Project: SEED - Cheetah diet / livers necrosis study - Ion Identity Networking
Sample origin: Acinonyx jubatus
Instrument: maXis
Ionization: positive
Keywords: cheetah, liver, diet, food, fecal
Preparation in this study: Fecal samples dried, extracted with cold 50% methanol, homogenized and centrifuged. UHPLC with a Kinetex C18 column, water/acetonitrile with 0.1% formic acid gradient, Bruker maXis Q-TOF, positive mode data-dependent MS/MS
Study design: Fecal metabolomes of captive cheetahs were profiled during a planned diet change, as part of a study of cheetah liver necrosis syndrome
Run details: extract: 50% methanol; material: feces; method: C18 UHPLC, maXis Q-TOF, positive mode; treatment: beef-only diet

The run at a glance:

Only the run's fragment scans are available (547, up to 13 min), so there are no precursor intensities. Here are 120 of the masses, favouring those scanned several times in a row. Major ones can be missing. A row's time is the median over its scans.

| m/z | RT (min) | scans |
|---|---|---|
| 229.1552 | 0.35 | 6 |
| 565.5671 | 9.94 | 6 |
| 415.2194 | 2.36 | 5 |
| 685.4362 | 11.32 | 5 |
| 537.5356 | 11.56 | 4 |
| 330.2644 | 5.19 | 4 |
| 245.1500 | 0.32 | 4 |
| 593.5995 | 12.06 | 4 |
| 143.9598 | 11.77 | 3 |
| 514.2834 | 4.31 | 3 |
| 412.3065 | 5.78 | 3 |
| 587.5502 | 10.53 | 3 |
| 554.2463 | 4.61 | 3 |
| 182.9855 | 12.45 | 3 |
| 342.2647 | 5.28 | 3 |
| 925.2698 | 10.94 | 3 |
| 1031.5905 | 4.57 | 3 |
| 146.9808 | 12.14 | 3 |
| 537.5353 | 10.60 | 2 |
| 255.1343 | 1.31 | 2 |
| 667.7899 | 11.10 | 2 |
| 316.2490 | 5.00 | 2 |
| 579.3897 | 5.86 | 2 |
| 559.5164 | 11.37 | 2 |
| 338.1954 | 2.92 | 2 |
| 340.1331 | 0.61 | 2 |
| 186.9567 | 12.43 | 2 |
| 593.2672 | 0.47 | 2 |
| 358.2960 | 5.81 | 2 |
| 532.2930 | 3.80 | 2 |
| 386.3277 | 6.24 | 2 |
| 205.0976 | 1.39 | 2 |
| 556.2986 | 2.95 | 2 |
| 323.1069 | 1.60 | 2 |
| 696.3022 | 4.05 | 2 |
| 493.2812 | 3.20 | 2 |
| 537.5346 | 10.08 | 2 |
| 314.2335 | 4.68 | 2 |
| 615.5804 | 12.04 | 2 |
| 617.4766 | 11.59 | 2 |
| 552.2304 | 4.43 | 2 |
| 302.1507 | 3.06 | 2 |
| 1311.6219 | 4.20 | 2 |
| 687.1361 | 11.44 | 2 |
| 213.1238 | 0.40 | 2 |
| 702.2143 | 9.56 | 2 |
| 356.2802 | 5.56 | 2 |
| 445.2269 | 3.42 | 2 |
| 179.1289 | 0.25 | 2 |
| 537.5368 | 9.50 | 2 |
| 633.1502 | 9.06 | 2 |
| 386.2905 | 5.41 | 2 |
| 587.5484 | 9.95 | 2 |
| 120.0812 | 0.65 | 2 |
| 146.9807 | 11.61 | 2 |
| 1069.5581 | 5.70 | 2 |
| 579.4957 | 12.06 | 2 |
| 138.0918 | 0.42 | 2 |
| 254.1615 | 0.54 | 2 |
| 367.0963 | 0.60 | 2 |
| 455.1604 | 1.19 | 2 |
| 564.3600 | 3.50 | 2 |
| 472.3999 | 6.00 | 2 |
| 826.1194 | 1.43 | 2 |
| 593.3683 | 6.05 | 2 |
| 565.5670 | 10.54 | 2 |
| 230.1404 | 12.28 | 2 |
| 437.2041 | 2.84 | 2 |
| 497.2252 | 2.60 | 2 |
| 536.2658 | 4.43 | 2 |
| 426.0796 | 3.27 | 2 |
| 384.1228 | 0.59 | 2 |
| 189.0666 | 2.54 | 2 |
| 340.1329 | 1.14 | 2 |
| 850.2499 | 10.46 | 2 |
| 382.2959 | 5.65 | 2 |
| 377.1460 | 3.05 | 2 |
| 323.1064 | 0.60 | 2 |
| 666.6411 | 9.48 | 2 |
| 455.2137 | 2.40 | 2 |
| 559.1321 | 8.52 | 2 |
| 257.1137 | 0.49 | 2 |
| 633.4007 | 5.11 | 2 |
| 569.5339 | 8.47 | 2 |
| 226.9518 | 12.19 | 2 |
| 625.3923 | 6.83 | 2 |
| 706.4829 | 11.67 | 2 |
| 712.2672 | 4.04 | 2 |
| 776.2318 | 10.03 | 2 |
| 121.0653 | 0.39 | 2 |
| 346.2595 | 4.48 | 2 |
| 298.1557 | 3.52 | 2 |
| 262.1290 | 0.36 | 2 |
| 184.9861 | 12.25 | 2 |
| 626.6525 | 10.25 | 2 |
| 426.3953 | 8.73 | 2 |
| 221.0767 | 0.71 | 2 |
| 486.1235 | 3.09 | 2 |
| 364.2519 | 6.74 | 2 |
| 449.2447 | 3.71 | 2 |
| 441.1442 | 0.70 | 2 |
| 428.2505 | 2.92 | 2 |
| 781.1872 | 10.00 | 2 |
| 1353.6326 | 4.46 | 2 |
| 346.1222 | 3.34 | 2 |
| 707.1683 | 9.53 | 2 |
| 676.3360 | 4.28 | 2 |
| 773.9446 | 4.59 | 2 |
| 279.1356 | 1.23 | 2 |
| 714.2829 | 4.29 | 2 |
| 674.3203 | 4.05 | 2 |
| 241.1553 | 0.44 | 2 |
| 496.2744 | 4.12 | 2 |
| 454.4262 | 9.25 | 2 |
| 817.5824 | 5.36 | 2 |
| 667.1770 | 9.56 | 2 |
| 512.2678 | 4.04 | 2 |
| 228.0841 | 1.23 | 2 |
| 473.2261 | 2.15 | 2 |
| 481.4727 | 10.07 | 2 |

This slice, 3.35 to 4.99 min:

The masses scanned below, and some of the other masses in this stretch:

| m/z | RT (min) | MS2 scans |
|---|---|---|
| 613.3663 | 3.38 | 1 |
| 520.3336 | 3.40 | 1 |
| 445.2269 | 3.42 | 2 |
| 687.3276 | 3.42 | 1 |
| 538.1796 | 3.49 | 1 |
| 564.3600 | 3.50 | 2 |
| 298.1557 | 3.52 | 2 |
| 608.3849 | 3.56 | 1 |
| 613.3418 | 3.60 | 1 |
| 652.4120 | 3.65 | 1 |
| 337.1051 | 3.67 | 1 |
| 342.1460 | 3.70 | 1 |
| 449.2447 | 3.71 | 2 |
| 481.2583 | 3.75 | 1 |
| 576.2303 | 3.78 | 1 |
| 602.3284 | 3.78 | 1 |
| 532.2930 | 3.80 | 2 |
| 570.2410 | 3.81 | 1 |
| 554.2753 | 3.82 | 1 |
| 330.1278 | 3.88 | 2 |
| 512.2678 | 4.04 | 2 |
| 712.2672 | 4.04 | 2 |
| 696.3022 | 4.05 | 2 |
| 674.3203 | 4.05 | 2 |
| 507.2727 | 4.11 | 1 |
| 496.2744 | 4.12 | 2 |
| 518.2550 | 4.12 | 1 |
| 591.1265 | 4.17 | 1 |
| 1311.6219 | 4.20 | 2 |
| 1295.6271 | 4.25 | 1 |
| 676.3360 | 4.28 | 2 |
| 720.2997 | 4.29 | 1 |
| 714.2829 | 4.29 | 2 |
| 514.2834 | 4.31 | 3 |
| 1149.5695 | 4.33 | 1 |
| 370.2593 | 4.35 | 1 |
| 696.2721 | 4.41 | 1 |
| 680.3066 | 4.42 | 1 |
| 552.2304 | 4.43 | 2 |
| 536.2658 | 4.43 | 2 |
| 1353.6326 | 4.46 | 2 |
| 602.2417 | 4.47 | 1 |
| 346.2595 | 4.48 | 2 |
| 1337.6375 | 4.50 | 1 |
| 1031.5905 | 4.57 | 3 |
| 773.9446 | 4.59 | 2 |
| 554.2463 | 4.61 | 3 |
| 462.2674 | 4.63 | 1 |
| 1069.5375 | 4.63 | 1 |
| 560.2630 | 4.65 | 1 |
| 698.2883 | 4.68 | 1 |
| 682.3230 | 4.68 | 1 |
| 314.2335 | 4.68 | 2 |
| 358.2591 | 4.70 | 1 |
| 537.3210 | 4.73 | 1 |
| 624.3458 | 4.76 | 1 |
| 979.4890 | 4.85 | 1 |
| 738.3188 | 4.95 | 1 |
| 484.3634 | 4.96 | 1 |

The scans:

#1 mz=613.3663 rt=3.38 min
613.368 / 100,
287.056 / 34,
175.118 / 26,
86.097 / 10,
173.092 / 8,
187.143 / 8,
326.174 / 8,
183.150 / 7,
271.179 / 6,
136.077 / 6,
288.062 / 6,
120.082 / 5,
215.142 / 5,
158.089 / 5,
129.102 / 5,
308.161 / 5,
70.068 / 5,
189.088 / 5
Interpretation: Likely formula C27H48N8O8 ([M+H]+, ion C27H49N8O8+). This scan alone may not settle the call. Estimated probability 0.85.
Peaks:
613.368: C27H49N8O8+ precursor
308.161: C15H22N3O4+
287.056: C15H11O6+
215.142: C13H17N3+•
189.088: C7H13N2O4+
183.150: C10H19N2O+
173.092: C7H13N2O3+
136.077: C8H10NO+
120.082: C8H10N+
86.097: C5H12N+

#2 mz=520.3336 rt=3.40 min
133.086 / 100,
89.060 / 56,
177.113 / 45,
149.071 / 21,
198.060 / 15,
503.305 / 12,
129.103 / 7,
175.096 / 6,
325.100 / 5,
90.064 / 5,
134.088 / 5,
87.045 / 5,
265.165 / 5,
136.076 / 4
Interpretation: Likely undecaethylene glycol, OCCOCCOCCOCCOCCOCCOCCOCCOCCOCCOCCO (C22H46O12, [M+NH4]+). Estimated probability 0.70. Class: Organooxygen compounds. This scan alone may not settle the call.
Peaks:
265.165: C12H25O6+ from *CCOCCOCCOCCOCCOCCO
177.113: C8H17O4+ from *CCOCCOCCOCCO
133.086: C6H13O3+ from *CCOCCOCCO
89.060: C4H9O2+ from *CCOCCO
87.045: C4H7O2+
Candidates for C22H46O12 [M+NH4]+, with the chance of each:
undecaethylene glycol, OCCOCCOCCOCCOCCOCCOCCOCCOCCOCCOCCO, p=0.70
other, p=0.30

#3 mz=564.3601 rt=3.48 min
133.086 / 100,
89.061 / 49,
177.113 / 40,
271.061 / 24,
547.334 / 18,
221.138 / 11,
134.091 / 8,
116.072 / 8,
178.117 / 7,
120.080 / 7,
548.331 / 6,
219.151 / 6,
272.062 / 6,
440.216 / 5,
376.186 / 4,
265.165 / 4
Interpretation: Likely dodecaethylene glycol, OCCOCCOCCOCCOCCOCCOCCOCCOCCOCCOCCOCCO (C24H50O13, [M+NH4]+). Estimated probability 0.70.
Peaks:
548.331: C23H50NO13+
547.334: C24H51O13+
265.165: C12H25O6+ from *CCOCCOCCOCCOCCOCCO
221.138: C10H21O5+ from *CCOCCOCCOCCOCCO
177.113: C8H17O4+ from *CCOCCOCCOCCO
133.086: C6H13O3+ from *CCOCCOCCO
Candidates for C24H50O13 [M+NH4]+, with the chance of each:
dodecaethylene glycol, OCCOCCOCCOCCOCCOCCOCCOCCOCCOCCOCCOCCO, p=0.70
other, p=0.30

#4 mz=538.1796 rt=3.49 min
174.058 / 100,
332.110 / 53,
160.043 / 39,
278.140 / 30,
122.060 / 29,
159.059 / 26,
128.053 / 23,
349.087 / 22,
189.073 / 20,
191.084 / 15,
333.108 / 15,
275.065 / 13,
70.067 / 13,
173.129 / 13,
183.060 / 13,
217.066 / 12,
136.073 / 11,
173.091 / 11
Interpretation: Likely formula C23H31N5O6S2 ([M+H]+, ion C23H32N5O6S2+). Estimated probability 0.87.
Peaks:
349.087: C16H17N2O5S+
332.110: C13H22N3O3S2+
183.060: C8H11N2OS+
174.058: C7H12NO2S+
173.129: C8H17N2O2+
160.043: C6H10NO2S+
159.059: C6H11N2OS+
128.053: C6H10NS+
122.060: C7H8NO+
Candidates for C23H31N5O6S2 [M+H]+, with the chance of each:
CC1(C)SC(CNC(=O)C2N3C(=O)C(NC(=O)C(N)c4ccc(O)cc4)C3SC2(C)C)NC1C(=O)O (in silico), p=0.23
other, p=0.77

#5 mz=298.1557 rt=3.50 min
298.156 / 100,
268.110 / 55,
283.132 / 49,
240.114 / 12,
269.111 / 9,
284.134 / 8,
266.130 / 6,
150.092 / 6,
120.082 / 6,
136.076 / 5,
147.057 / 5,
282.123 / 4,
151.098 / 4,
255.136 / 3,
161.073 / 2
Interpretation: [M+H]+ of C17H19N3O2; best candidate, uncertain: COc1ccc2nc(Cc3ncc(C)c(OC)c3C)[nH]c2c1. Estimated probability 0.52.
Peaks:
298.156: C17H20N3O2+ precursor
283.132: C16H17N3O2+•
268.110: C15H14N3O2+
266.130: C16H16N3O+
240.114: C14H14N3O+
150.092: C9H12NO+
147.057: C8H7N2O+
136.076: C8H10NO+
120.082: C8H10N+
Candidates for C17H19N3O2 [M+H]+, with the chance of each:
COc1ccc2nc(Cc3ncc(C)c(OC)c3C)[nH]c2c1, p=0.52
C=C1C(C)=C(OC)C(C)=CN1c1nc2ccc(OC)cc2[nH]1, p=0.16
COc1ccc2c(c1)=NC(C)(c1ncc(C)c(OC)c1C)N=2, p=0.04
other, p=0.28

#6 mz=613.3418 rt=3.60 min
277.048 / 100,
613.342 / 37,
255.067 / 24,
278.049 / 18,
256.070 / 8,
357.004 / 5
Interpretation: Likely HO-PEG13-OH, OCCOCCOCCOCCOCCOCCOCCOCCOCCOCCOCCOCCOCCO (C26H54O14, [M+Na]+). Estimated probability 0.77. Class: Organooxygen compounds. This ion alone may not settle the call.
Peaks:
613.342: C26H54NaO14+ precursor
255.067: C15H11O4+

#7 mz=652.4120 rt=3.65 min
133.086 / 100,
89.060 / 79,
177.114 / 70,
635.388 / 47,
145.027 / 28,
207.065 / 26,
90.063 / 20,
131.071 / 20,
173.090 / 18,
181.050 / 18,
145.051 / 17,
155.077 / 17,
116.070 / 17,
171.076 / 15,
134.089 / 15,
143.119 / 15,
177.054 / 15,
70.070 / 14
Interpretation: [M+NH4]+ of C28H58O15; best candidate, uncertain: HO-PEG14-OH, OCCOCCOCCOCCOCCOCCOCCOCCOCCOCCOCCOCCOCCOCCO.

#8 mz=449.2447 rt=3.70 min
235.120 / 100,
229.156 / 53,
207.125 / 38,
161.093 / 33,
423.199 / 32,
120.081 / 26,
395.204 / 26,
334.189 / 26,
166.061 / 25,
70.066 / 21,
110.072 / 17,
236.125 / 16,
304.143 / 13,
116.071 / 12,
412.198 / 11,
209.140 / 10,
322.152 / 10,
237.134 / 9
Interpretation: Likely magnesium adduct ion: MgC17H37N4O8+. Estimated probability 0.81.

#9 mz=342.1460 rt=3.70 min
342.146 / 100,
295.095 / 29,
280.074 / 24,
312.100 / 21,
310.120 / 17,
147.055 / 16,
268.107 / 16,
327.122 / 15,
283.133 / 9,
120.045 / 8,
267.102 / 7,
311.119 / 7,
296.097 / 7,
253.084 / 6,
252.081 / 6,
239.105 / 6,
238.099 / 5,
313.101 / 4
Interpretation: Ion formula probably C18H20N3O4+. Estimated probability 0.65.
Peaks:
342.146: C18H20N3O4+ precursor
327.122: C17H17N3O4+•
312.100: C16H14N3O4+
310.120: C17H16N3O3+
280.074: C15H10N3O3+
267.102: C17H15O3+
239.105: C14H13N3O+•
238.099: C14H12N3O+
147.055: C8H7N2O+
120.045: C7H6NO+

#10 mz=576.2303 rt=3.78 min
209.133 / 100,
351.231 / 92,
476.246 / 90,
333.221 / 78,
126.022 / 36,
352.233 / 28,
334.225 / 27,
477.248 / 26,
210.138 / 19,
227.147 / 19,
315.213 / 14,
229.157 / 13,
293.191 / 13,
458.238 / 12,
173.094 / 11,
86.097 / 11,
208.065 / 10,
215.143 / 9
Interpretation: Ion formula probably C26H42NO9S2+. Estimated probability 0.69.
Peaks:
315.213: C24H27+
293.191: C21H25O+
227.147: C13H23OS+
209.133: C16H17+
208.065: C7H14NO4S+
126.022: C2H8NO3S+
86.097: C5H12N+

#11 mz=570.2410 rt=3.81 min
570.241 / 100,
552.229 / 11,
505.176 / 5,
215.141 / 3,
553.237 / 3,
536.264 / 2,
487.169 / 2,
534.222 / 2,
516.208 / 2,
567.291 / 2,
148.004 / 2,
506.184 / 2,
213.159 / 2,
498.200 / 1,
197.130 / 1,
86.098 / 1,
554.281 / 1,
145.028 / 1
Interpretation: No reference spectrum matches. No formula scored well. Losses from the precursor: 2 H2O to 534.222.

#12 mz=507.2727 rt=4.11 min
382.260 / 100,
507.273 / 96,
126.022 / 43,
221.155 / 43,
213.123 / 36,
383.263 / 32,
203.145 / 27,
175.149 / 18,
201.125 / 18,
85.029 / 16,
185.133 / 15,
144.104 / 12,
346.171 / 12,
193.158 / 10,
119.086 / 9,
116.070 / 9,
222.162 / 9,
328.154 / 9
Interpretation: Ion formula probably C23H43N2O8S+. Estimated probability 0.51.
Peaks:
507.273: C23H43N2O8S+ precursor
382.260: C21H36NO5+
346.171: C16H28NO5S+
221.155: C14H21O2+
213.123: C10H17N2O3+
203.145: C14H19O+
201.125: C9H17N2O3+
185.133: C14H17+
175.149: C13H19+
126.022: C2H8NO3S+
119.086: C9H11+
116.070: C5H10NO2+
85.029: C4H5O2+

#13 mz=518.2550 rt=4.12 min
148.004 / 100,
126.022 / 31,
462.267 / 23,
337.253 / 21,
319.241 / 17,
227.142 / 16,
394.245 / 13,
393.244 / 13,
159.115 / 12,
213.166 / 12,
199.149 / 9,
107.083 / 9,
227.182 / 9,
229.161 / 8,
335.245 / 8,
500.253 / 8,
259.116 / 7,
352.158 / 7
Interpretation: Likely formula C26H41NO6S ([M+Na]+, ion C26H41NNaO6S+). Estimated probability 0.78. Class: Steroids and steroid derivatives.
Peaks:
335.245: C17H35O6+
227.182: C17H23+
227.142: C14H20NaO+
199.149: C15H19+
126.022: C2H8NO3S+

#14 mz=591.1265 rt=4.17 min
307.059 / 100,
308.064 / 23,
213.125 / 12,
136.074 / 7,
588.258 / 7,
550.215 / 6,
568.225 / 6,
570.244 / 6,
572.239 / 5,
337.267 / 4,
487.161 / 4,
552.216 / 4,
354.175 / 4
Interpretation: Ion formula probably C32H24NaO10+. Estimated probability 0.78.
Peaks:
307.059: C16H12NaO5+

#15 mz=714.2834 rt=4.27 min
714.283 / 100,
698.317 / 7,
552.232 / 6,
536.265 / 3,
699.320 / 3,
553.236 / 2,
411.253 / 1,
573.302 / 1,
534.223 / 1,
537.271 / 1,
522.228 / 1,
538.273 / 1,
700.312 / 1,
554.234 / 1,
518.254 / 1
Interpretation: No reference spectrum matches. No formula scored well. Losses from the precursor: C6H10O5 to 552.232, C6H12O6 to 534.223.

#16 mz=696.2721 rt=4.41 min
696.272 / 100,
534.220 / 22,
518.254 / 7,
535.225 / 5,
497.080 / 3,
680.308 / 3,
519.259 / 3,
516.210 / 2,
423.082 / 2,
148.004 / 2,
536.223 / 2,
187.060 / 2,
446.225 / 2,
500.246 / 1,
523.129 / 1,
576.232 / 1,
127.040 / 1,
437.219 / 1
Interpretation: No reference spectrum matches. No formula scored well. Losses from the precursor: C6H10O5 to 534.220, C6H12O6 to 516.210. Small ions: 127.040 C6H7O3+.

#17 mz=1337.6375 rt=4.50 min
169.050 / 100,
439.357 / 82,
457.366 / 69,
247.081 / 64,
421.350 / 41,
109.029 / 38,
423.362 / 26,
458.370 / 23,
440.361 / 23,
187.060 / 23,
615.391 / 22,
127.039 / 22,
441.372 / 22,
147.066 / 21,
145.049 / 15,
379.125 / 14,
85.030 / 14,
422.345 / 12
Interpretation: Likely formula C63H100O30 ([M+H]+, ion C63H101O30+). Estimated probability 0.85.
Peaks:
441.372: C30H49O2+
439.357: C30H47O2+
423.362: C30H47O+
421.350: C30H45O+
379.125: C15H23O11+
247.081: C10H15O7+
187.060: C8H11O5+
169.050: C8H9O4+
147.066: C6H11O4+
145.049: C6H9O4+
127.039: C6H7O3+
109.029: C6H5O2+
85.030: C4H5O2+

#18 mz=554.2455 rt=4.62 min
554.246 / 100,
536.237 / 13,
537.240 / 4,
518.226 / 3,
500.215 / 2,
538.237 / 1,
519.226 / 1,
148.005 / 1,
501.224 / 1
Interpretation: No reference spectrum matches. No formula scored well. Losses from the precursor: H2O to 536.237, 2 H2O to 518.226, 3 H2O to 500.215.

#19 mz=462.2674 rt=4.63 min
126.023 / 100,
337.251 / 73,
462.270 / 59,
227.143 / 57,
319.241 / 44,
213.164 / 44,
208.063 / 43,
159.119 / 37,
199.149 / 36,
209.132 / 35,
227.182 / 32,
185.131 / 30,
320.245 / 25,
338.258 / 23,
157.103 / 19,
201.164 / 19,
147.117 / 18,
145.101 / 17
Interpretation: Ion formula probably C26H40NO4S+. Possibly formed in the source. Estimated probability 0.90.
Peaks:
462.270: C26H40NO4S+ precursor
227.182: C17H23+
227.143: C16H19O+
213.164: C16H21+
209.132: C16H17+
201.164: C15H21+
199.149: C15H19+
147.117: C11H15+
126.023: C2H8NO3S+

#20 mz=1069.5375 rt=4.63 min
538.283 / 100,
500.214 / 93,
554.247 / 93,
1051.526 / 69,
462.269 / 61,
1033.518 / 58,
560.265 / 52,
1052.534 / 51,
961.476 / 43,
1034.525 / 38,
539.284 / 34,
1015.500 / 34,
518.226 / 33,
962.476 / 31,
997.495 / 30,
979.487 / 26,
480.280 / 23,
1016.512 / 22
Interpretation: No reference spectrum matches. No formula scored well. Losses from the precursor: H2O to 1051.526, 2 H2O to 1033.518.

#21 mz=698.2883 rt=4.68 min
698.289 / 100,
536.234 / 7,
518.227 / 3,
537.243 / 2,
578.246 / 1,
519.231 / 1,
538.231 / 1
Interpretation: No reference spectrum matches. Tentative formulas, best first: C29H48NO18+, score 0.76. If C29H48NO18+: peaks explained: 578.246 C25H40NO14+, 538.231 C26H36NO11+, 536.234 C23H38NO13+, 518.227 C23H36NO12+. Losses from the precursor: C6H10O5 to 536.234, C6H12O6 to 518.227.

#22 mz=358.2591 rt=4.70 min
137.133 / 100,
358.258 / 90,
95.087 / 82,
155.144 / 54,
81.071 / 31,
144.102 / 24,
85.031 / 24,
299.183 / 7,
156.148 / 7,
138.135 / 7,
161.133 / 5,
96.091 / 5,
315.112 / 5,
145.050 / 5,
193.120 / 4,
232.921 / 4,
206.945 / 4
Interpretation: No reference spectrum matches. Tentative formulas, best first: C19H36NO5+, score 0.57. If right, neutral C19H35NO5, [M+H]+. If C19H36NO5+: peaks explained: 161.133 C12H17+, 155.144 C10H19O+, 145.050 C6H9O4+, 144.102 C7H14NO2+, 137.133 C10H17+, 95.087 C7H11+.

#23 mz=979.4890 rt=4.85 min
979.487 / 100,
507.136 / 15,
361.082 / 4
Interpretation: Ion formula probably C48H76NaO19+. This scan alone may not settle the call. Estimated probability 0.79.

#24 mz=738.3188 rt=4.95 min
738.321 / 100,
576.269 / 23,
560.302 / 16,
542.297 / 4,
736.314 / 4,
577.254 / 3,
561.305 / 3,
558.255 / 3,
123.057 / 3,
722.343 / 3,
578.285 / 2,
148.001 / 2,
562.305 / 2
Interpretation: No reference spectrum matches. Tentative formulas, best first: C32H52NO18+, score 0.65. If C32H52NO18+: fragments: 578.285 C26H44NO13+, 576.269 C26H42NO13+, 558.255 C26H40NO12+, 542.297 C27H44NO10+. Losses from the precursor: C6H10O5 to 576.269, C6H12O6 to 558.255.

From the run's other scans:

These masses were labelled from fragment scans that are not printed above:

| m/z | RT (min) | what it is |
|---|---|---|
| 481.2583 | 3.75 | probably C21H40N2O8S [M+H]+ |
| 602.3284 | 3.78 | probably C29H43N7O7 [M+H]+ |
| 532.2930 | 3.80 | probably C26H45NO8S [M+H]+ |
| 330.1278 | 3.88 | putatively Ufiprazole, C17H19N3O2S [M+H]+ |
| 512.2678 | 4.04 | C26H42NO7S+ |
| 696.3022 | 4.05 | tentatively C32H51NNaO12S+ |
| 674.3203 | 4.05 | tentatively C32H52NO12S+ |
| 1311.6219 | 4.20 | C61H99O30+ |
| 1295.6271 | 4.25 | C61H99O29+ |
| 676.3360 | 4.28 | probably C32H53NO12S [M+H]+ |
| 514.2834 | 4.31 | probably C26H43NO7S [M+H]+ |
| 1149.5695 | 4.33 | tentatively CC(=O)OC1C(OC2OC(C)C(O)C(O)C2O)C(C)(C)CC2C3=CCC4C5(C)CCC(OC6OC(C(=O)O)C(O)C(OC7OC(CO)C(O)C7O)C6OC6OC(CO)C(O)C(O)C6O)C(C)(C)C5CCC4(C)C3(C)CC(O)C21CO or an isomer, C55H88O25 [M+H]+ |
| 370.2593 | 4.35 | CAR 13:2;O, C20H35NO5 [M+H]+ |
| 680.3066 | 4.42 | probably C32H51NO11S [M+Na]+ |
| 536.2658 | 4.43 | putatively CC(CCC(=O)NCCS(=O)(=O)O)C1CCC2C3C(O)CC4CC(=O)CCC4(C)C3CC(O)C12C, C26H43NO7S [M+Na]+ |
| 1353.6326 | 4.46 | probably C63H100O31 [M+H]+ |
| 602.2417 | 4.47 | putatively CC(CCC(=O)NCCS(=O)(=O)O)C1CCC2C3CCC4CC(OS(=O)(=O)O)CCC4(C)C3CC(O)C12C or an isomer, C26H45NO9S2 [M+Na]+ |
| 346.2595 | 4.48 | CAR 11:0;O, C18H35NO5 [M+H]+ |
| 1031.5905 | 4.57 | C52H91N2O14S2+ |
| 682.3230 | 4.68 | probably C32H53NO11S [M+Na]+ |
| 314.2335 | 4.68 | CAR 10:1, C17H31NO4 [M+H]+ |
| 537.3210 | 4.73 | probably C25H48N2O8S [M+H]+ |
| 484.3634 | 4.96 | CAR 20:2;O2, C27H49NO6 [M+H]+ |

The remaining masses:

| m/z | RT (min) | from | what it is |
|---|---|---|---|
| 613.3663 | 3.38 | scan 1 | probably C27H48N8O8 [M+H]+ |
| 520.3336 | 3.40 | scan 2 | likely undecaethylene glycol, C22H46O12 [M+NH4]+, usually a lab contaminant |
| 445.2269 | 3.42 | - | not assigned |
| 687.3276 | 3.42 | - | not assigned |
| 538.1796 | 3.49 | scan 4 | probably C23H31N5O6S2 [M+H]+ |
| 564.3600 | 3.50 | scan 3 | likely dodecaethylene glycol, C24H50O13 [M+NH4]+, usually a lab contaminant |
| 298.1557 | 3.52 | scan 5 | tentatively COc1ccc2nc(Cc3ncc(C)c(OC)c3C)[nH]c2c1, C17H19N3O2 [M+H]+ |
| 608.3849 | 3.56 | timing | probably [M+NH4]+ of the molecule that gives 613.3418 (likely HO-PEG13-OH), usually a lab contaminant |
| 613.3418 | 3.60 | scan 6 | likely HO-PEG13-OH, C26H54O14 [M+Na]+, usually a lab contaminant |
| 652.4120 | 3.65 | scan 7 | tentatively HO-PEG14-OH, C28H58O15 [M+NH4]+, usually a lab contaminant |
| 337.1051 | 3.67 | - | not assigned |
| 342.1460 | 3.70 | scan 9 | tentatively C18H20N3O4+ |
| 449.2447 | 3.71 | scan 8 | probably a magnesium adduct ion |
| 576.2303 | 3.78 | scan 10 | tentatively C26H42NO9S2+ |
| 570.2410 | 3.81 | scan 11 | not assigned |
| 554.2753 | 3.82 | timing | probably [M+Na]+ of the molecule that gives 532.2930 (C26H45NO8S) |
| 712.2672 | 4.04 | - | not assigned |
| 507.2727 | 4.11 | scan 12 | tentatively C23H43N2O8S+ |
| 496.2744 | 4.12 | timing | probably [M+H]+ of the molecule that gives 518.2550 (C26H41NO6S) |
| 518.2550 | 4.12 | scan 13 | probably C26H41NO6S [M+Na]+ |
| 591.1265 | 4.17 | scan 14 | tentatively C32H24NaO10+ |
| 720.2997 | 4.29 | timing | probably [M+2Na-H]+ of the molecule that gives 676.3360 (C32H53NO12S) |
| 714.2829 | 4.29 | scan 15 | not assigned |
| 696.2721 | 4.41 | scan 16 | not assigned |
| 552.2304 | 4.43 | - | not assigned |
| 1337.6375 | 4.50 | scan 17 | probably C63H100O30 [M+H]+ |
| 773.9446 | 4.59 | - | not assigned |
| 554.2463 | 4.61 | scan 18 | not assigned |
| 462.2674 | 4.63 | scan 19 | tentatively C26H40NO4S+ |
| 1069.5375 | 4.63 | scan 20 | not assigned |
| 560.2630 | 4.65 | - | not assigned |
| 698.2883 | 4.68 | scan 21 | not assigned |
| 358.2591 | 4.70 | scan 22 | not assigned |
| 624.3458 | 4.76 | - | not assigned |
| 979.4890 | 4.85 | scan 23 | tentatively C48H76NaO19+ |
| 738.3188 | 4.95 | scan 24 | not assigned |

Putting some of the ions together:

- At 3.60 min, 2 masses probably come from one molecule, likely HO-PEG13-OH (C26H54O14), usually a lab contaminant: 613.3418 [M+Na]+ and 608.3849 [M+NH4]+.
- At 3.80 min, 2 masses probably come from one molecule, C26H45NO8S: 532.2930 [M+H]+ and 554.2753 [M+Na]+.
- At 4.12 min, 2 masses probably come from one molecule, C26H41NO6S: 518.2550 [M+Na]+ and 496.2744 [M+H]+.
- At 4.28 min, 2 masses probably come from one molecule, C32H53NO12S: 676.3360 [M+H]+ and 720.2997 [M+2Na-H]+.